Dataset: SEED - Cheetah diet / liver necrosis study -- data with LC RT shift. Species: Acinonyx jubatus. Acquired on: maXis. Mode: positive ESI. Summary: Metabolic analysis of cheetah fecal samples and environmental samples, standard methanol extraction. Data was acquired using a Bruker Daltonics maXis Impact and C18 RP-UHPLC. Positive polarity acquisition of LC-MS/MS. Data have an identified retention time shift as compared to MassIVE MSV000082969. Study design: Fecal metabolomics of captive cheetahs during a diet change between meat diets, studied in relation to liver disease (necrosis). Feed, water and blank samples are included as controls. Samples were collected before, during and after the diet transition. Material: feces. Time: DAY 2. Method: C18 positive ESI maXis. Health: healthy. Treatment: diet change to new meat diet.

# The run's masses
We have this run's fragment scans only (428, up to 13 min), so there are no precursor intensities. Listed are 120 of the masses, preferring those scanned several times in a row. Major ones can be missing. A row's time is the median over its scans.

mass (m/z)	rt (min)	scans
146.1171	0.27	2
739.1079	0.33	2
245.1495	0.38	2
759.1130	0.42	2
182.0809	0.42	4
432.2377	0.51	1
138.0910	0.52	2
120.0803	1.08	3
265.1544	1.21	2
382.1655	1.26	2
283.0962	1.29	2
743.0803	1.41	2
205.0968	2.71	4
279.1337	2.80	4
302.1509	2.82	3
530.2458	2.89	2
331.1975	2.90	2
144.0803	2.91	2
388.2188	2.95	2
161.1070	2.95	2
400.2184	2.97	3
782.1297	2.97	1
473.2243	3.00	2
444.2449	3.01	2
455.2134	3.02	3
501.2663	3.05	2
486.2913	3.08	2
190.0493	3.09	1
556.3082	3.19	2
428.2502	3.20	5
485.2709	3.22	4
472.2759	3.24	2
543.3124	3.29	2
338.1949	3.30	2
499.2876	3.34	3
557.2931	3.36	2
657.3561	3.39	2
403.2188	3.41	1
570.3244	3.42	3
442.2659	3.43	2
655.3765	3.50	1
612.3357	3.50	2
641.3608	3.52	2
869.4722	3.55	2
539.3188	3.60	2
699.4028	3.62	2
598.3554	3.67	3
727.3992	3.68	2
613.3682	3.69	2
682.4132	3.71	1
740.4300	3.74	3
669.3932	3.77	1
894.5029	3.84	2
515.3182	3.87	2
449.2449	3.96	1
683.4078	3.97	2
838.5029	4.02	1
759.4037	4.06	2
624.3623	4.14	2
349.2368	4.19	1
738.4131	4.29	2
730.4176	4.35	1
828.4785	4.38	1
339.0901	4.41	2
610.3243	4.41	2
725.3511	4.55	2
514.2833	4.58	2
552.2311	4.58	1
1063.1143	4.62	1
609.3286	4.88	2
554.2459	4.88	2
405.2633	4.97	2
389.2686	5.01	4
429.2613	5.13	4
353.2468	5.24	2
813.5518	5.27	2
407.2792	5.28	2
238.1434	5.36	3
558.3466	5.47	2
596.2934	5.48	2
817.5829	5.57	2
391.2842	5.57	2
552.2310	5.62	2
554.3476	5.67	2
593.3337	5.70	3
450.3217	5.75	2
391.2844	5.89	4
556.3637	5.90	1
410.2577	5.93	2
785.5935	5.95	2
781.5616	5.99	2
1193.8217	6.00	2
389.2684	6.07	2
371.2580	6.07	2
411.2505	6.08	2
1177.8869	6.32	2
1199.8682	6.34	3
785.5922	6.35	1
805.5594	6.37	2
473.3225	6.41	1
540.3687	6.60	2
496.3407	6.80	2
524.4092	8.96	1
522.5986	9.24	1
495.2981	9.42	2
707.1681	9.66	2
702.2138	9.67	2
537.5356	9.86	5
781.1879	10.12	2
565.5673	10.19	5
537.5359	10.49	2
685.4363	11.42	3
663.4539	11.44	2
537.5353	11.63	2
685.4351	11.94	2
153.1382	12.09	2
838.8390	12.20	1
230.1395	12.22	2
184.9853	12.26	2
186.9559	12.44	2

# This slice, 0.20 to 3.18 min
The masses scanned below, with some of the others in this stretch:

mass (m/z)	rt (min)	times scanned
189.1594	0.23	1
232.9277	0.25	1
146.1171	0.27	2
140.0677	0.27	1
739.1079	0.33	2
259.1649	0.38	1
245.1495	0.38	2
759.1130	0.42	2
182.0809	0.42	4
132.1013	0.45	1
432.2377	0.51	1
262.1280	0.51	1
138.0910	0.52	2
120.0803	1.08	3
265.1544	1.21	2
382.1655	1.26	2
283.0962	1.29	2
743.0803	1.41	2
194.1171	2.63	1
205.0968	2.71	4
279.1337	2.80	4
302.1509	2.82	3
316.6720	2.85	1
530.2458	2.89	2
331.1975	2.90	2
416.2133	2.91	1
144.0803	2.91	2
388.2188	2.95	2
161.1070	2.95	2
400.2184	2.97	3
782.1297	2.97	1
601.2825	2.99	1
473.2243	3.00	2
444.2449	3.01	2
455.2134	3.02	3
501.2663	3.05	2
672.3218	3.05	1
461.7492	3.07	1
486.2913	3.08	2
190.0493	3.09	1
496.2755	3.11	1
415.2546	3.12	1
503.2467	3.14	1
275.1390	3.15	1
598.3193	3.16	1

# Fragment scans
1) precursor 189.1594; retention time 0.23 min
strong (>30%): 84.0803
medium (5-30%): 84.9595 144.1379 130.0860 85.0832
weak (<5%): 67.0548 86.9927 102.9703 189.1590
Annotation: Ion formula C9H21N2O2+; adduct and structure open. Likely class: Carboxylic acids and derivatives.
Assigned peaks:
m/z 84.0803 C5H10N+
m/z 130.0860 C6H12NO2+
m/z 144.1379 C8H18NO+
m/z 189.1590 C9H21N2O2+ (precursor)

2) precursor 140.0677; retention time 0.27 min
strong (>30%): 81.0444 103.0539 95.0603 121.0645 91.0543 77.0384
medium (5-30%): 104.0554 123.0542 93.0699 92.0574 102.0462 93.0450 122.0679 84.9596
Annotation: Best ion formula, uncertain: C5H11NNaO2+. Another ion of the same compound would help confirm this. Some main peaks are unassigned, so the spectrum may be mixed.

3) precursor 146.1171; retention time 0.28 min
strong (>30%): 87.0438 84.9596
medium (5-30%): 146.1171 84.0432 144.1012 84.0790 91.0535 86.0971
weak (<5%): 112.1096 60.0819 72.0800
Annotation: Ion formula C7H16NO2+; adduct and structure open. This scan alone may not settle the call.
Assigned peaks:
m/z 86.0971 C5H12N+
m/z 87.0438 C4H7O2+
m/z 146.1171 C7H16NO2+ (precursor)

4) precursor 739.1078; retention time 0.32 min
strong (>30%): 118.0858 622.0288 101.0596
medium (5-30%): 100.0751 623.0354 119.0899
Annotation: Low-mass fragments fit 118.0858 C5H12NO2+, 101.0596 C5H9O2+. No formula scored well. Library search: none.

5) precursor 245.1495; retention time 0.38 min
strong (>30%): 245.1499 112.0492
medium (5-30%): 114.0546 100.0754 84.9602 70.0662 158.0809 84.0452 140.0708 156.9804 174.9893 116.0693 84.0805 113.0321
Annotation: Ion formula C11H21N2O4+; adduct and structure open. This scan alone may not settle the call.

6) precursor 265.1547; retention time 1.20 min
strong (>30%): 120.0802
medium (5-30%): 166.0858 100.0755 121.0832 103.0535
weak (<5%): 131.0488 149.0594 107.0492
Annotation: [M+H]+ of C14H20N2O3; a weak lead is 2-(5-aminopentanoylamino)-3-phenylpropanoic acid, NCCCCC(=O)NC(Cc1ccccc1)C(=O)O or something close to it. Likely class: Carboxylic acids and derivatives.
Possible structures for C14H20N2O3 [M+H]+ (probability):
2-(5-aminopentanoylamino)-3-phenylpropanoic acid, NCCCCC(=O)NC(Cc1ccccc1)C(=O)O, p=0.24
2-(4-aminopentanoylamino)-3-phenylpropanoic acid, CC(N)CCC(=O)NC(Cc1ccccc1)C(=O)O, p=0.11
2-[(4-amino-2-methylbutanoyl)amino]-3-phenylpropanoic acid, CC(CCN)C(=O)NC(Cc1ccccc1)C(=O)O, p=0.04
none of these, p=0.61
Assigned peaks:
m/z 100.0755 C5H10NO+
m/z 103.0535 C8H7+
m/z 120.0802 C8H10N+
m/z 166.0858 C9H12NO2+

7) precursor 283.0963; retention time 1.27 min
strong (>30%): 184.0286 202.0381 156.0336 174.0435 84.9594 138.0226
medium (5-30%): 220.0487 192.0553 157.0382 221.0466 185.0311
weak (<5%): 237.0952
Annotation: Reads as calcium adduct ion (CaC11H19N2O4+).

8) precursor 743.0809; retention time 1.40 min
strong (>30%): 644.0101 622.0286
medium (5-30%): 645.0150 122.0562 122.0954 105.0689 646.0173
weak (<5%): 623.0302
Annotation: Low-mass fragments fit 122.0954 C8H12N+, 105.0689 C8H9+. No formula scored well. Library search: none.

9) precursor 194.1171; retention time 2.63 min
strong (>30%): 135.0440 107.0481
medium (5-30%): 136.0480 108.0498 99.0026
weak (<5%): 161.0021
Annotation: Ion formula C11H16NO2+; adduct and structure open.
Possible structures (probability):
(4-carboxyphenyl)methyl-trimethylazanium, C[N+](C)(C)Cc1ccc(C(=O)O)cc1 as [M]+, p=0.14
2-phenyl-2-(trimethylazaniumyl)acetate, C[N+](C)(C)C(C(=O)[O-])c1ccccc1 as [M+H]+, p=0.03
C[N+](C)(C)CC(=O)c1ccc(O)cc1 as [M]+ (in silico), p=0.03
none of these, p=0.80
Assigned peaks:
m/z 107.0481 C7H7O+
m/z 135.0440 C8H7O2+

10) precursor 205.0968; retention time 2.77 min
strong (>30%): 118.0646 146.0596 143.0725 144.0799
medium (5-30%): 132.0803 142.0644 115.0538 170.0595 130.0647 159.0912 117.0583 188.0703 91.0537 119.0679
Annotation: [M+H]+ of Tryptophan (C11H12N2O2); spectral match. NC(Cc1c[nH]c2ccccc12)C(=O)O.
Assigned peaks:
m/z 91.0537 C7H7+
m/z 115.0538 C9H7+
m/z 118.0646 C8H8N+ (piece *c1c[nH]c2ccccc12)
m/z 130.0647 C9H8N+ indolylmethyl (quinolinium)
m/z 132.0803 C9H10N+ (piece *Cc1c[nH]c2ccccc12)
m/z 142.0644 C10H8N+
m/z 143.0725 C10H9N+•
m/z 144.0799 C10H10N+
m/z 146.0596 C9H8NO+
m/z 159.0912 C10H11N2+ tryptophan immonium
m/z 170.0595 C11H8NO+
m/z 188.0703 C11H10NO2+

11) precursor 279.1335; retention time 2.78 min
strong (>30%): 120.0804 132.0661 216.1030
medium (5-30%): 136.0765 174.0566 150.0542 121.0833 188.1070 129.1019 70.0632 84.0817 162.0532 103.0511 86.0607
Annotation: Likely formula C14H18N2O4 ([M+H]+, ion C14H19N2O4+). This scan alone may not settle the call.
Assigned peaks:
m/z 86.0607 C4H8NO+
m/z 120.0804 C8H10N+
m/z 129.1019 C6H13N2O+
m/z 132.0661 C5H10NO3+
m/z 150.0542 C8H8NO2+
m/z 188.1070 C12H14NO+

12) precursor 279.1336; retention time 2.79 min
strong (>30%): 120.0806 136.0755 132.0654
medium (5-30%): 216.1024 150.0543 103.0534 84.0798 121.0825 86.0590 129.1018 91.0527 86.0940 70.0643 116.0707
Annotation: Likely tyrosyl-proline, NC(Cc1ccc(O)cc1)C(=O)N1CCCC1C(=O)O or a close isomer (C14H18N2O4, [M+H]+). This scan alone may not settle the call.
Possible structures for C14H18N2O4 [M+H]+ (probability):
tyrosyl-proline, NC(Cc1ccc(O)cc1)C(=O)N1CCCC1C(=O)O, p=0.49
none of these, p=0.51
Assigned peaks:
m/z 70.0643 C4H8N+
m/z 84.0798 C5H10N+
m/z 86.0590 C4H8NO+
m/z 103.0534 C8H7+
m/z 116.0707 C5H10NO2+
m/z 120.0806 C8H10N+
m/z 129.1018 C6H13N2O+
m/z 132.0654 C5H10NO3+
m/z 136.0755 C8H10NO+
m/z 150.0543 C8H8NO2+
m/z 216.1024 C13H14NO2+

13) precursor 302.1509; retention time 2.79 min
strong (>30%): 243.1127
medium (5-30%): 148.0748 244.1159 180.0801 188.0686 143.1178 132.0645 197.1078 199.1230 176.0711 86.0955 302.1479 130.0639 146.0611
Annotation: Low-mass fragments fit 143.1178 C7H15N2O+, 132.0645 C5H10NO3+, 130.0639 C9H8N+, 86.0955 C5H12N+. Candidate ion formulas, none certain: C14H25NO4P+ 0.45; C16H20N3O3+ 0.09. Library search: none.

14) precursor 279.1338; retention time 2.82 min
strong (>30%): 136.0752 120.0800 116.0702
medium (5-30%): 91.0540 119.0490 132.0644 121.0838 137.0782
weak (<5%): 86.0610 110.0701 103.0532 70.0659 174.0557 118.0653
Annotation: Formula C14H18N2O4, ion [M+H]+. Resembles tyrosyl-proline (NC(Cc1ccc(O)cc1)C(=O)N1CCCC1C(=O)O) but not peak for peak; possibly an isomer. Compound class: Carboxylic acids and derivatives.
Assigned peaks:
m/z 70.0659 C4H8N+
m/z 91.0540 C7H7+
m/z 116.0702 C5H10NO2+
m/z 119.0490 C8H7O+
m/z 120.0800 C8H10N+
m/z 132.0644 C5H10NO3+
m/z 136.0752 C8H10NO+

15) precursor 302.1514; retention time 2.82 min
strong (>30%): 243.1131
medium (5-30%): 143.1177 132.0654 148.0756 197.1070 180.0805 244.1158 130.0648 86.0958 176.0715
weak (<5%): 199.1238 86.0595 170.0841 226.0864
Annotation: Low-mass fragments fit 143.1177 C7H15N2O+, 132.0654 C5H10NO3+, 130.0648 C9H8N+, 86.0958 C5H12N+. Candidate ion formulas, none certain: C14H25NO4P+ 0.39. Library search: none.

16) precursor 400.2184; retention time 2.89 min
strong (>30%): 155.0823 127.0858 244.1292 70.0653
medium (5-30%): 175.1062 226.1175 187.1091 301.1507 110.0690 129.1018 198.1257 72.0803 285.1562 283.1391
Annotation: Best ion formula, uncertain: C17H30N5O6+.
Assigned peaks:
m/z 70.0653 C4H8N+
m/z 72.0803 C4H10N+
m/z 127.0858 C6H11N2O+
m/z 129.1018 C6H13N2O+
m/z 187.1091 C11H13N3+•
m/z 226.1175 C10H16N3O3+
m/z 244.1292 C10H18N3O4+
m/z 283.1391 C12H19N4O4+
m/z 301.1507 C12H21N4O5+

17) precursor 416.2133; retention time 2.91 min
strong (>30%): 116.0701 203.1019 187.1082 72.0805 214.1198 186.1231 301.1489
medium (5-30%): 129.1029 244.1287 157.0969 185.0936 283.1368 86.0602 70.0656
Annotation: Likely formula C17H29N5O7 ([M+H]+, ion C17H30N5O7+).
Possible structures for C17H29N5O7 [M+H]+ (probability):
CC(C)C(NC(=O)CNC(=O)CN)C(=O)NC(CO)C(=O)N1CCCC1C(=O)O (in silico), p=0.21
none of these, p=0.79
Assigned peaks:
m/z 70.0656 C4H8N+
m/z 72.0805 C4H10N+
m/z 86.0602 C4H8NO+
m/z 116.0701 C5H10NO2+
m/z 129.1029 C6H13N2O+
m/z 157.0969 C7H13N2O2+
m/z 185.0936 C11H11N3+•
m/z 186.1231 C8H16N3O2+
m/z 187.1082 C8H15N2O3+
m/z 203.1019 C8H15N2O4+
m/z 244.1287 C10H18N3O4+
m/z 301.1489 C12H21N4O5+

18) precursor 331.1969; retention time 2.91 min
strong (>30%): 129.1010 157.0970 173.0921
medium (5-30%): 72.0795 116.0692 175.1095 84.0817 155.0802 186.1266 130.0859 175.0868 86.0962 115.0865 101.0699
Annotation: [M+H]+ of C14H26N4O5; a weak lead is Asn-Val-Val, CC(C)C(NC(=O)C(NC(=O)C(N)CC(N)=O)C(C)C)C(=O)O or something close to it. This scan alone may not settle the call.
Assigned peaks:
m/z 86.0962 C5H12N+
m/z 101.0699 C4H9N2O+
m/z 115.0865 C5H11N2O+
m/z 129.1010 C6H13N2O+
m/z 130.0859 C6H12NO2+
m/z 155.0802 C7H11N2O2+
m/z 157.0970 C7H13N2O2+
m/z 173.0921 C7H13N2O3+
m/z 175.0868 C10H11N2O+
m/z 175.1095 C10H13N3+•
m/z 186.1266 C13H16N+

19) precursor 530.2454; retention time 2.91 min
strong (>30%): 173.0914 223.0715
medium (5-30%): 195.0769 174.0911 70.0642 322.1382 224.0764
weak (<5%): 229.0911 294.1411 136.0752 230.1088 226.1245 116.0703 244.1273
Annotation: Low-mass fragments fit 173.0914 C7H13N2O3+, 70.0642 C4H8N+. No formula scored well. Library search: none.

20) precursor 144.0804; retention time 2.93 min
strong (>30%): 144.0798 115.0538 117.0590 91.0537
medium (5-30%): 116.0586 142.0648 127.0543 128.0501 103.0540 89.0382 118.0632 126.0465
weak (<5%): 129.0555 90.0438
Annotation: Ion formula C10H10N+; adduct and structure open. Likely class: Indoles and derivatives.
Assigned peaks:
m/z 89.0382 C7H5+
m/z 91.0537 C7H7+
m/z 103.0540 C8H7+
m/z 115.0538 C9H7+
m/z 127.0543 C10H7+
m/z 128.0501 C9H6N+
m/z 144.0798 C10H10N+ (precursor)

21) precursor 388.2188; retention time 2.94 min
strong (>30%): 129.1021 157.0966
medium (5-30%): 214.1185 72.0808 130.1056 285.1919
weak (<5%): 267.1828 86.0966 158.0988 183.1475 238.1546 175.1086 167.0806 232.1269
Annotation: Likely formula C16H29N5O6 ([M+H]+, ion C16H30N5O6+).
Assigned peaks:
m/z 72.0808 C4H10N+
m/z 129.1021 C6H13N2O+
m/z 157.0966 C7H13N2O2+
m/z 214.1185 C9H16N3O3+
m/z 285.1919 C13H25N4O3+

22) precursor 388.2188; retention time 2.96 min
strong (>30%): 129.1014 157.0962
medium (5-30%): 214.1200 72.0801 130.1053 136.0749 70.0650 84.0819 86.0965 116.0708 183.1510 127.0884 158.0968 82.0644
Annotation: Likely formula C16H29N5O6 ([M+H]+, ion C16H30N5O6+).
Assigned peaks:
m/z 70.0650 C4H8N+
m/z 72.0801 C4H10N+
m/z 82.0644 C5H8N+
m/z 86.0965 C5H12N+
m/z 116.0708 C5H10NO2+
m/z 129.1014 C6H13N2O+
m/z 136.0749 C8H10NO+
m/z 157.0962 C7H13N2O2+

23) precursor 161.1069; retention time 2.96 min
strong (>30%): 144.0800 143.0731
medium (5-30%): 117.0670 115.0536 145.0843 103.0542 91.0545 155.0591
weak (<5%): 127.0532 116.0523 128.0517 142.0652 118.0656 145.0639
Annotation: Likely Tryptamine, NCCc1c[nH]c2ccccc12 (C10H12N2, [M+H]+). Likely class: Indoles and derivatives.
Possible structures for C10H12N2 [M+H]+ (probability):
Tryptamine, NCCc1c[nH]c2ccccc12, p=0.83
none of these, p=0.17
Assigned peaks:
m/z 91.0545 C7H7+
m/z 103.0542 C8H7+
m/z 115.0536 C9H7+
m/z 143.0731 C10H9N+•
m/z 144.0800 C10H10N+

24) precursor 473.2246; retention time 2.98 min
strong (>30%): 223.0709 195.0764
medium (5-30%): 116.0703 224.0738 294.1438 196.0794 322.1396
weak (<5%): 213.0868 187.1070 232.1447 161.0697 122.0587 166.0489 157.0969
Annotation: Best ion formula, uncertain: C20H33N4O9+. Another ion of the same compound would help confirm this.
Assigned peaks:
m/z 116.0703 C5H10NO2+
m/z 195.0764 C9H11N2O3+
m/z 213.0868 C9H13N2O4+
m/z 223.0709 C10H11N2O4+
m/z 294.1438 C14H20N3O4+
m/z 322.1396 C15H20N3O5+

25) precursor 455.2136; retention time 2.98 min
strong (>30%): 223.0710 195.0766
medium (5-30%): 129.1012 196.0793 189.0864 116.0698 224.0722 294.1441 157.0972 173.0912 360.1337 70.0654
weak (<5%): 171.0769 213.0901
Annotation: Low-mass fragments fit 173.0912 C7H13N2O3+, 116.0698 C5H10NO2+, 70.0654 C4H8N+. Candidate ion formulas, none certain: C20H31N4O8+ 0.08. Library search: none.

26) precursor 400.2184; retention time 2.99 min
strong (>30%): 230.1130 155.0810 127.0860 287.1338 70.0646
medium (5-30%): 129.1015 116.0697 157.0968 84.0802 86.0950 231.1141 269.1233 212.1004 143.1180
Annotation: Likely formula C17H29N5O6 ([M+H]+, ion C17H30N5O6+). Likely class: Polypeptides.
Assigned peaks:
m/z 70.0646 C4H8N+
m/z 84.0802 C5H10N+
m/z 116.0697 C5H10NO2+
m/z 127.0860 C6H11N2O+
m/z 129.1015 C6H13N2O+
m/z 143.1180 C7H15N2O+
m/z 155.0810 C7H11N2O2+
m/z 157.0968 C7H13N2O2+
m/z 230.1130 C9H16N3O4+
m/z 269.1233 C11H17N4O4+
m/z 287.1338 C11H19N4O5+

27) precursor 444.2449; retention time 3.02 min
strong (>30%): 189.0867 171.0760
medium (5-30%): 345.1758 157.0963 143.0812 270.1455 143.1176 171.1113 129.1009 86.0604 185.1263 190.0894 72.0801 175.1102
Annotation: Likely formula C19H33N5O7 ([M+H]+, ion C19H34N5O7+). This scan alone may not settle the call.
Possible structures for C19H33N5O7 [M+H]+ (probability):
CC(C)C(NC(=O)CN)C(=O)NCC(=O)NC(C(=O)N1CC(O)CC1C(=O)O)C(C)C (in silico), p=0.10
none of these, p=0.90
Assigned peaks:
m/z 72.0801 C4H10N+
m/z 86.0604 C4H8NO+
m/z 143.0812 C6H11N2O2+
m/z 143.1176 C7H15N2O+
m/z 157.0963 C7H13N2O2+
m/z 171.0760 C7H11N2O3+
m/z 175.1102 C10H13N3+•
m/z 189.0867 C7H13N2O4+
m/z 345.1758 C14H25N4O6+

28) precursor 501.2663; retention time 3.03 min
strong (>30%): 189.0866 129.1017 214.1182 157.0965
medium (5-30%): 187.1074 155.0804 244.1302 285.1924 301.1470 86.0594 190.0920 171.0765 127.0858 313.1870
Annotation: Likely formula C21H36N6O8 ([M+H]+, ion C21H37N6O8+).
Possible structures for C21H36N6O8 [M+H]+ (probability):
CC(C)C(NC(=O)CN)C(=O)NCC(=O)NC(C(=O)N1CC(O)CC1C(=O)NCC(=O)O)C(C)C (in silico), p=0.14
none of these, p=0.86
Assigned peaks:
m/z 86.0594 C4H8NO+
m/z 127.0858 C6H11N2O+
m/z 129.1017 C6H13N2O+
m/z 155.0804 C7H11N2O2+
m/z 157.0965 C7H13N2O2+
m/z 171.0765 C7H11N2O3+
m/z 187.1074 C8H15N2O3+
m/z 189.0866 C7H13N2O4+
m/z 214.1182 C9H16N3O3+
m/z 285.1924 C13H25N4O3+
m/z 313.1870 C14H25N4O4+

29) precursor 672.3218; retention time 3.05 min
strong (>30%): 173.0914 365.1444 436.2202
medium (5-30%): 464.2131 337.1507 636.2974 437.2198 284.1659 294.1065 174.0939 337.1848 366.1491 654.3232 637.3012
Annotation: Neutral losses: 2 H2O to 636.2974. Low-mass fragments fit 173.0914 C7H13N2O3+. No formula scored well. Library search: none.

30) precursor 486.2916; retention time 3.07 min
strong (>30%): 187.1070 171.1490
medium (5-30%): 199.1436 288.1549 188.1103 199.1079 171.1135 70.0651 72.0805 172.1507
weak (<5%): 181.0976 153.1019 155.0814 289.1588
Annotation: Likely formula C22H39N5O7 ([M+H]+, ion C22H40N5O7+). Likely class: Polypeptides.
Possible structures for C22H39N5O7 [M+H]+ (probability):
CC(NC(=O)C1CCCN1C(=O)C(NC(=O)C(NC(=O)C(N)C(C)C)C(C)C)C(C)O)C(=O)O (in silico), p=0.18
none of these, p=0.82
Assigned peaks:
m/z 70.0651 C4H8N+
m/z 72.0805 C4H10N+
m/z 153.1019 C8H13N2O+
m/z 171.1490 C9H19N2O+
m/z 181.0976 C9H13N2O2+
m/z 187.1070 C8H15N2O3+
m/z 199.1079 C9H15N2O3+
m/z 199.1436 C10H19N2O2+
m/z 288.1549 C12H22N3O5+

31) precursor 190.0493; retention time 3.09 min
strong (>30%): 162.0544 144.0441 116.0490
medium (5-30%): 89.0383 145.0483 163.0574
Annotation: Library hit: Kynurenic acid; C10H7NO3; [M+H]+; O=C(O)c1cc(=O)c2ccccc2[nH]1. Could also be 1-oxo-1,2-dihydroisoquinoline-3-carboxylic acid (O=C(O)c1cc2ccccc2c(=O)[nH]1).
Assigned peaks:
m/z 89.0383 C7H5+
m/z 116.0490 C8H6N+
m/z 144.0441 C9H6NO+
m/z 162.0544 C9H8NO2+

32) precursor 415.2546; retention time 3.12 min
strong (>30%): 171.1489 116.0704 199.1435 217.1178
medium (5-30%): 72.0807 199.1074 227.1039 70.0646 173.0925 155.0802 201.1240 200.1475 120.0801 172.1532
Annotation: Likely formula C19H34N4O6 ([M+H]+, ion C19H35N4O6+). Likely class: Carboxylic acids and derivatives.
Possible structures for C19H34N4O6 [M+H]+ (probability):
CC(C)C(N)C(=O)NC(C(=O)NC(C(=O)N1CCCC1C(=O)O)C(C)O)C(C)C (in silico), p=0.14
none of these, p=0.86
Assigned peaks:
m/z 70.0646 C4H8N+
m/z 72.0807 C4H10N+
m/z 116.0704 C5H10NO2+
m/z 120.0801 C8H10N+
m/z 155.0802 C7H11N2O2+
m/z 171.1489 C9H19N2O+
m/z 173.0925 C7H13N2O3+
m/z 199.1074 C9H15N2O3+
m/z 199.1435 C10H19N2O2+
m/z 201.1240 C9H17N2O3+
m/z 217.1178 C9H17N2O4+
m/z 227.1039 C13H13N3O+•

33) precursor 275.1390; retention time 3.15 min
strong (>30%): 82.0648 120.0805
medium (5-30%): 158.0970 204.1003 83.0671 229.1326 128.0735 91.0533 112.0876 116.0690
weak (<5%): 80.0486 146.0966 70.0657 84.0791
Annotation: Likely formula C15H18N2O3 ([M+H]+, ion C15H19N2O3+).
Assigned peaks:
m/z 70.0657 C4H8N+
m/z 80.0486 C5H6N+
m/z 82.0648 C5H8N+
m/z 91.0533 C7H7+
m/z 120.0805 C8H10N+
m/z 146.0966 C10H12N+
m/z 158.0970 C11H12N+
m/z 204.1003 C12H14NO2+
m/z 229.1326 C14H17N2O+

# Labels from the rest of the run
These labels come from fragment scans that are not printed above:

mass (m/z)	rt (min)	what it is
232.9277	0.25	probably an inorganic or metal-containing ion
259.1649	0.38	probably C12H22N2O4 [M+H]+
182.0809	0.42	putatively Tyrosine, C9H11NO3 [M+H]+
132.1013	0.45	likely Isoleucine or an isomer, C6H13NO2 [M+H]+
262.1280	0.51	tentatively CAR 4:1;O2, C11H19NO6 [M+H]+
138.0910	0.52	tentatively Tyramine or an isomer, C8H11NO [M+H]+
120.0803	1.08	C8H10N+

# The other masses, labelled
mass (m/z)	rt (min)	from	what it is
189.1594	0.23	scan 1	C9H21N2O2+
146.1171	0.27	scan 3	probably C7H16NO2+
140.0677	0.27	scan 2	tentatively C5H11NNaO2+ (the spectrum may be mixed)
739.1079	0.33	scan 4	unlabelled
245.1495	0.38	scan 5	probably C11H21N2O4+
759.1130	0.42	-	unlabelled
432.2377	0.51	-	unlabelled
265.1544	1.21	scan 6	tentatively 2-(5-aminopentanoylamino)-3-phenylpropanoic acid or an isomer, C14H20N2O3 [M+H]+
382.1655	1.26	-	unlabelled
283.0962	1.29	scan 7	probably a calcium adduct ion
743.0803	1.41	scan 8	unlabelled
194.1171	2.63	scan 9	C11H16NO2+
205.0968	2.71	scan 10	putatively Tryptophan, C11H12N2O2 [M+H]+
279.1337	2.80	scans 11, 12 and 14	likely tyrosyl-proline or an isomer, C14H18N2O4 [M+H]+
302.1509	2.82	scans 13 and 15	unlabelled
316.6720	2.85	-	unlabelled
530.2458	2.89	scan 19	unlabelled
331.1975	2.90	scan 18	tentatively Asn-Val-Val or an isomer, C14H26N4O5 [M+H]+
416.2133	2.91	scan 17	probably C17H29N5O7 [M+H]+
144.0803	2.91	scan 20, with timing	probably [M+H-NH3]+ of the molecule that gives 161.1070 (likely Tryptamine)
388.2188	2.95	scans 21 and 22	probably C16H29N5O6 [M+H]+
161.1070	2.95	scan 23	likely Tryptamine, C10H12N2 [M+H]+
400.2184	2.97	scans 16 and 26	probably C17H29N5O6 [M+H]+
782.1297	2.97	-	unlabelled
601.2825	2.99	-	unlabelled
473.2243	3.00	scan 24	tentatively C20H33N4O9+
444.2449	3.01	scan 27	probably C19H33N5O7 [M+H]+
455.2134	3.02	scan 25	unlabelled
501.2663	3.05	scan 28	probably C21H36N6O8 [M+H]+
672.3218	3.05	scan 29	unlabelled
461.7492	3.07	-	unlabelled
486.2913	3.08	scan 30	probably C22H39N5O7 [M+H]+
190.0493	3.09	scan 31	putatively Kynurenic acid or an isomer, C10H7NO3 [M+H]+
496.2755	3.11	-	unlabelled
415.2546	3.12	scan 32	probably C19H34N4O6 [M+H]+
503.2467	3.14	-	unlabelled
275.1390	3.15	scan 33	probably C15H18N2O3 [M+H]+
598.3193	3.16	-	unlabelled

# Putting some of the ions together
- At 2.95 min, 2 masses probably come from one molecule, likely Tryptamine (C10H12N2): 161.1070 [M+H]+ and 144.0803 [M+H-NH3]+.